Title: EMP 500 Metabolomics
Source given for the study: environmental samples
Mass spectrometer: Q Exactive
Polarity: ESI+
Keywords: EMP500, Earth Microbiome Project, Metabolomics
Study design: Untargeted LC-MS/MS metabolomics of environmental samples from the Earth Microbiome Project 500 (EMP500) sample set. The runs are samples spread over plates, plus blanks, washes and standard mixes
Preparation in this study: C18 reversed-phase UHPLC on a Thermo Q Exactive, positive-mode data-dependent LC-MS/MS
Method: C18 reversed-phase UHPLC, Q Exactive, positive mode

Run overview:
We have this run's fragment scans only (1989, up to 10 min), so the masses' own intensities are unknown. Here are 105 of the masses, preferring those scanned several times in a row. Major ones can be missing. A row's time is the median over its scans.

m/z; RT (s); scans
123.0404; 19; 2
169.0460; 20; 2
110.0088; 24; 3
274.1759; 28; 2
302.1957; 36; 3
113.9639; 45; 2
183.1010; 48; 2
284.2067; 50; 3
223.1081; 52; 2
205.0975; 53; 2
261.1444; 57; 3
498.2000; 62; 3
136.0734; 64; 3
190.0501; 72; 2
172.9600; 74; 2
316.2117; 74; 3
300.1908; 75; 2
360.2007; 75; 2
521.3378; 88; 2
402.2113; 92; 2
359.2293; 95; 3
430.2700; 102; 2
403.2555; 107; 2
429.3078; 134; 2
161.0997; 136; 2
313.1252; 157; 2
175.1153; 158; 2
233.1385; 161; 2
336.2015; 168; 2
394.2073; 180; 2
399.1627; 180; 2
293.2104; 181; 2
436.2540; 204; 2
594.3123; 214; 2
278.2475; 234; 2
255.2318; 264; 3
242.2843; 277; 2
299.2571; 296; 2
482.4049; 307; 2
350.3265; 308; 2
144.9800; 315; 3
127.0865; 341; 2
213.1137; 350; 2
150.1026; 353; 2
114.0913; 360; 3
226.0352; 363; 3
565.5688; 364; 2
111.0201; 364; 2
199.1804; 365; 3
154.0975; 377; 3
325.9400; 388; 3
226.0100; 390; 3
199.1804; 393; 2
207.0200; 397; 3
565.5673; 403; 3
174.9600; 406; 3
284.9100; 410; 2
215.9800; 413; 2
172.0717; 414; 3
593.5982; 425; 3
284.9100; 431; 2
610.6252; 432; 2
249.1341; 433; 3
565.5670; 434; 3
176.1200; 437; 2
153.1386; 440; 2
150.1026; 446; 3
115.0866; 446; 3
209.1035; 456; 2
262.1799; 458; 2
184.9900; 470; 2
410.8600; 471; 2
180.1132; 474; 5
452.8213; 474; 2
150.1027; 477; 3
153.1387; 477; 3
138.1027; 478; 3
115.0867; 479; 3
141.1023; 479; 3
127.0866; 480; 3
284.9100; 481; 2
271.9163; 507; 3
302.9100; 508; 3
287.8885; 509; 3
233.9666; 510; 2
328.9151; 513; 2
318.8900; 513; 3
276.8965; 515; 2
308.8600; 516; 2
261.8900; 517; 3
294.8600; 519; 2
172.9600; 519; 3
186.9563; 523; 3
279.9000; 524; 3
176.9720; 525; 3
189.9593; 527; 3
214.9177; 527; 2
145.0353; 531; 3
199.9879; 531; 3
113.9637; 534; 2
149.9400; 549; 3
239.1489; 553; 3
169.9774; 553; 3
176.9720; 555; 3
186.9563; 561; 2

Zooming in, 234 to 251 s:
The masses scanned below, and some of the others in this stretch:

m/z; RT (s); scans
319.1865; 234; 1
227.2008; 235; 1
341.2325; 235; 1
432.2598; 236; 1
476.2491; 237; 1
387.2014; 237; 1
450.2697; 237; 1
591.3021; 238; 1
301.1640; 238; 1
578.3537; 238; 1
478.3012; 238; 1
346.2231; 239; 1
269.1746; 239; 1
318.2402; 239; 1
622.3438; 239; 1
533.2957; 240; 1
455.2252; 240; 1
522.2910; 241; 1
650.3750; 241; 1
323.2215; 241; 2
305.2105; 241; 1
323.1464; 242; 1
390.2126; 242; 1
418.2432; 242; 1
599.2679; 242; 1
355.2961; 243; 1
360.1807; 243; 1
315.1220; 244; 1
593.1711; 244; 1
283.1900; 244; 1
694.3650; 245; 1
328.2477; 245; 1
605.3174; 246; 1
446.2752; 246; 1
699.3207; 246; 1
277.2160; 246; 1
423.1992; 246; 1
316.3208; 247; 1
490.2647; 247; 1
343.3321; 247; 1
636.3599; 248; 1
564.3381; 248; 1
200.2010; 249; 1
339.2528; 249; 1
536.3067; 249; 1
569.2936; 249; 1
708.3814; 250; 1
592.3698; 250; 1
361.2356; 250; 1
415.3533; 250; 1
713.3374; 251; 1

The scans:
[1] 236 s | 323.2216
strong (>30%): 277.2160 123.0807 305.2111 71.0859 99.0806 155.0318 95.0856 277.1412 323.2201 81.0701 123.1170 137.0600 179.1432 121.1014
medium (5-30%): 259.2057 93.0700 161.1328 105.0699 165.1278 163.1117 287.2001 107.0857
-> The ion is C19H31O4+. Confidence 0.99.

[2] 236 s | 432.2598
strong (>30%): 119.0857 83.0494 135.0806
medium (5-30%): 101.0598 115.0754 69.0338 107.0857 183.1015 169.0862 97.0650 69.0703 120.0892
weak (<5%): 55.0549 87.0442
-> Best ion formula, uncertain: C21H38NO8+. This spectrum alone may not be enough to confirm it. Confidence 0.55.

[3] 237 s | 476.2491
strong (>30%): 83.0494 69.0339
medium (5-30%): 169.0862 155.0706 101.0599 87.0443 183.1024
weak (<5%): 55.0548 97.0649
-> Ranked ion formulas (unconfirmed): C22H38NO10+, score 0.65. If right, neutral C22H34O10, [M+NH4]+. Small ions: 87.0443 C4H7O2+, 69.0339 C4H5O+.

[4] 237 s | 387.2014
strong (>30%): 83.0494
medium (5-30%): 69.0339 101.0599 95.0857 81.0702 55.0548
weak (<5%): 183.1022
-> Ranked ion formulas (unconfirmed): C19H31O8+, score 0.69. Small ions: 95.0857 C7H11+, 81.0702 C6H9+, 69.0339 C4H5O+, 55.0548 C4H7+.

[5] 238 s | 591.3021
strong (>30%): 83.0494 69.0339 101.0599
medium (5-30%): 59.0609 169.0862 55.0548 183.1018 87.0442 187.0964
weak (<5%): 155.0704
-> Small ions: 87.0442 C4H7O2+, 69.0339 C4H5O+, 59.0609 C2H7N2+, 55.0548 C4H7+.

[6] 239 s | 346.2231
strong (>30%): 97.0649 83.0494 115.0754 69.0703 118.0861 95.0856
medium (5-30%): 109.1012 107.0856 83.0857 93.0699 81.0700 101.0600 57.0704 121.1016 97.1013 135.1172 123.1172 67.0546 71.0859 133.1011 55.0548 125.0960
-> Best ion formula, uncertain: C17H32NO6+. Confidence 0.76.

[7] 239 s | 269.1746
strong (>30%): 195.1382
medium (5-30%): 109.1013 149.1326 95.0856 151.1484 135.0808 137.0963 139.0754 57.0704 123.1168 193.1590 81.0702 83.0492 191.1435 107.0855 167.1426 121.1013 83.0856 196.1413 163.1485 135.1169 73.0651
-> Ion C15H25O4+, likely [M+H]+ of C15H24O4; structure open. Confidence 0.89.

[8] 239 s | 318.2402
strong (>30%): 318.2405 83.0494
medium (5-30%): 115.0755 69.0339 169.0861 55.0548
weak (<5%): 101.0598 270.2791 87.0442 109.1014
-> Small ions: 69.0339 C4H5O+, 55.0548 C4H7+.

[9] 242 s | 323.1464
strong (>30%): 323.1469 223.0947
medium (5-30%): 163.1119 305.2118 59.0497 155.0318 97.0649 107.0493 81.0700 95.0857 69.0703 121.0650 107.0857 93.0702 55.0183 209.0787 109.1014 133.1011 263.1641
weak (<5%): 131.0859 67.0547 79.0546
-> Best ion formula, uncertain: C15H24NaO6+. Confidence 0.63.

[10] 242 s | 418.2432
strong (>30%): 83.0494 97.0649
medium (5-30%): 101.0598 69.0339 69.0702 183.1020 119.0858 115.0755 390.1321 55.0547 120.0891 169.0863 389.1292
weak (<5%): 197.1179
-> Ion C20H36NO8+, likely [M+NH4]+ of C20H32O8; structure open. Confidence 0.89.

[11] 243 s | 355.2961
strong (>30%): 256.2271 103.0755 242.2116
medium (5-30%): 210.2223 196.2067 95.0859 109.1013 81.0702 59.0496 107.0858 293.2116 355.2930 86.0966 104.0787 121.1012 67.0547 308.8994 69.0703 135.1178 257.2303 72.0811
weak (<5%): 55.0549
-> Best ion formula, uncertain: C20H39N2O3+. This scan alone may not settle the call. Confidence 0.87.
Structure candidates for C20H38N2O3 [M+H]+, most likely first:
- CCCCCCCCCCC=CCNCC(=O)NC(C(=O)O)C(C)C (0.24)
- none of these (0.76)

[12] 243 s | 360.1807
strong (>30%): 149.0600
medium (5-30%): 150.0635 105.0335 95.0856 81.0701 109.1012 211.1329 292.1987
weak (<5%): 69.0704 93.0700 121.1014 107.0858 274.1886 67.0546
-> Best ion formula, uncertain: C20H26NO5+. Confidence 0.53.

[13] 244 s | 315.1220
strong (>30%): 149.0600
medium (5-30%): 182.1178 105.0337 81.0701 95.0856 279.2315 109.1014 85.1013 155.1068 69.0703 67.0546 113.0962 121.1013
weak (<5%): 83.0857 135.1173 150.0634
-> [M+H]+ of C18H18O5; best candidate, uncertain: Diethylene glycol dibenzoate, O=C(OCCOCCOC(=O)c1ccccc1)c1ccccc1. This scan alone may not settle the call. Confidence 0.59.
Structure candidates for C18H18O5 [M+H]+, most likely first:
- Diethylene glycol dibenzoate, O=C(OCCOCCOC(=O)c1ccccc1)c1ccccc1 (0.59)
- none of these (0.41)

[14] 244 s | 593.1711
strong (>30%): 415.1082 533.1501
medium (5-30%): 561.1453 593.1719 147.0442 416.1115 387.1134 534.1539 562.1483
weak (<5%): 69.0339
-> Best ion formula, uncertain: C37H25N2O6+. Confidence 0.66.

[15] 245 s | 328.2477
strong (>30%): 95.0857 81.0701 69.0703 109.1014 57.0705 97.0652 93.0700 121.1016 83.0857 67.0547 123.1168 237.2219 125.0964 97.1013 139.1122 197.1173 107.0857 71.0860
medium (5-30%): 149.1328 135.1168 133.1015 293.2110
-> Ion C18H34NO4+, likely [M+NH4]+ of C18H30O4; structure open. This scan alone may not settle the call. Confidence 0.92.

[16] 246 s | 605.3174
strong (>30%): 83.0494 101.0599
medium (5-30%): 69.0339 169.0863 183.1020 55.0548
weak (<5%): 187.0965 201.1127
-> Ranked ion formulas (unconfirmed): C29H49O13+, score 0.39. Small ions: 69.0339 C4H5O+, 55.0548 C4H7+.

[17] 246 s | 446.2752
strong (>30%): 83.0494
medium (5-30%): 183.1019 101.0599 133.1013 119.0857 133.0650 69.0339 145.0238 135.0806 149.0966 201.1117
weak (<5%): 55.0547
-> Ion C22H40NO8+, likely [M+NH4]+ of C22H36O8; structure open. Confidence 0.87.

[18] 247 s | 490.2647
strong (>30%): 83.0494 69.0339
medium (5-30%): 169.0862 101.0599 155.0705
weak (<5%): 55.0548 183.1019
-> Ion C23H40NO10+, likely [M+NH4]+ of C23H36O10; structure open. Confidence 0.87.

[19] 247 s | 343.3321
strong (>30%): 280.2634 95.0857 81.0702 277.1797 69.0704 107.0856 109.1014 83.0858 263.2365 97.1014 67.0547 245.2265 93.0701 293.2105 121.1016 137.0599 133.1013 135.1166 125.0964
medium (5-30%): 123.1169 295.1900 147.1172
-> Ranked ion formulas (unconfirmed): C20H43N2O2+, score 0.25. Small ions: 109.1014 C8H13+, 107.0856 C8H11+, 95.0857 C7H11+, 81.0702 C6H9+, 69.0704 C5H9+.

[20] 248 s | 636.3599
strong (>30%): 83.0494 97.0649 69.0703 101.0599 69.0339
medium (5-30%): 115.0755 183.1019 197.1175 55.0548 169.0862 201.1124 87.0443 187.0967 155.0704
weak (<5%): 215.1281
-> Ion C30H54NO13+, likely [M+NH4]+ of C30H50O13; structure open. Confidence 0.78.

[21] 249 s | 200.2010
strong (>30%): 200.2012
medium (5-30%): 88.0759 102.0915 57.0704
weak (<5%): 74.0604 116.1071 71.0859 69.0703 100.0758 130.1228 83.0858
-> [M+H]+ of C12H25NO; probably Dodecanamide, CCCCCCCCCCCC(N)=O or a near isomer. Confidence 0.76.

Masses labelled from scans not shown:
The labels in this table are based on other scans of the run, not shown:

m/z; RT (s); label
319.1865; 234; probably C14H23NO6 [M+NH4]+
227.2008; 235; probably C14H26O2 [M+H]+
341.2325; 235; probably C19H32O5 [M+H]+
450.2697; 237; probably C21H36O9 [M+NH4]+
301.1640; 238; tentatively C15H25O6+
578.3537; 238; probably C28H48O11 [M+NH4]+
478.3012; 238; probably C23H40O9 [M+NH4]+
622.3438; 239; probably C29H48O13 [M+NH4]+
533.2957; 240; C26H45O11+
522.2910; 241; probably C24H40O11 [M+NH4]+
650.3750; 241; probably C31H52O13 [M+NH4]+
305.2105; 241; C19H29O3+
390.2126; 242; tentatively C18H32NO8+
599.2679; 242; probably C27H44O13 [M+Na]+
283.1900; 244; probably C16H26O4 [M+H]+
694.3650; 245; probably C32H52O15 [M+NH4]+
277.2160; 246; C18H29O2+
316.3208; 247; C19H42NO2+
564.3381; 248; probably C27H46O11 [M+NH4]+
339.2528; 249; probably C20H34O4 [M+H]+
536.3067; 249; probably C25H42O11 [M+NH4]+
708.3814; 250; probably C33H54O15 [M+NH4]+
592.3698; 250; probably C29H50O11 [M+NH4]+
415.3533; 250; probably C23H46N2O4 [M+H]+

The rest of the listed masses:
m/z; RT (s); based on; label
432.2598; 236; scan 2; tentatively C21H38NO8+
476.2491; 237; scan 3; unassigned
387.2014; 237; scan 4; unassigned
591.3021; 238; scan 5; unassigned
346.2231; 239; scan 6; tentatively C17H32NO6+
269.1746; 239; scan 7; probably C15H24O4 [M+H]+
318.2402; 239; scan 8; unassigned
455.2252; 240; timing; probably [M+Na]+ of the molecule that gives 450.2697 (C21H36O9)
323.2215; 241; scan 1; C19H31O4+
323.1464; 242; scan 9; tentatively C15H24NaO6+
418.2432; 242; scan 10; probably C20H32O8 [M+NH4]+
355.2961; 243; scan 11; tentatively C20H39N2O3+
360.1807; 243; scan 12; tentatively C20H26NO5+
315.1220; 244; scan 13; tentatively Diethylene glycol dibenzoate, C18H18O5 [M+H]+, usually a lab contaminant
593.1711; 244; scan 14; tentatively C37H25N2O6+
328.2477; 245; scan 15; probably C18H30O4 [M+NH4]+
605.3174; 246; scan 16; unassigned
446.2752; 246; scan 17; probably C22H36O8 [M+NH4]+
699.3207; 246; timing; probably [M+Na]+ of the molecule that gives 694.3650 (C32H52O15)
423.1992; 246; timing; probably [M+Na]+ of the molecule that gives 418.2432 (C20H32O8)
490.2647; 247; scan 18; probably C23H36O10 [M+NH4]+
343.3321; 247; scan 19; unassigned
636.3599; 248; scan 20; probably C30H50O13 [M+NH4]+
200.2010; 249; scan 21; likely Dodecanamide or an isomer, C12H25NO [M+H]+, usually a lab contaminant
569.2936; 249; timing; probably [M+Na]+ of the molecule that gives 564.3381 (C27H46O11)
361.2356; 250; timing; probably [M+Na]+ of the molecule that gives 339.2528 (C20H34O4)
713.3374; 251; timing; probably [M+Na]+ of the molecule that gives 708.3814 (C33H54O15)

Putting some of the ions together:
- At 237 s, 2 masses probably come from one molecule, C21H36O9: 450.2697 [M+NH4]+ and 455.2252 [M+Na]+.
- At 242 s, 2 masses probably come from one molecule, C20H32O8: 418.2432 [M+NH4]+ and 423.1992 [M+Na]+.
- At 245 s, 2 masses probably come from one molecule, C32H52O15: 694.3650 [M+NH4]+ and 699.3207 [M+Na]+.
- At 248 s, 2 masses probably come from one molecule, C27H46O11: 564.3381 [M+NH4]+ and 569.2936 [M+Na]+.
- At 249 s, 2 masses probably come from one molecule, C20H34O4: 339.2528 [M+H]+ and 361.2356 [M+Na]+.
- At 250 s, 2 masses probably come from one molecule, C33H54O15: 708.3814 [M+NH4]+ and 713.3374 [M+Na]+.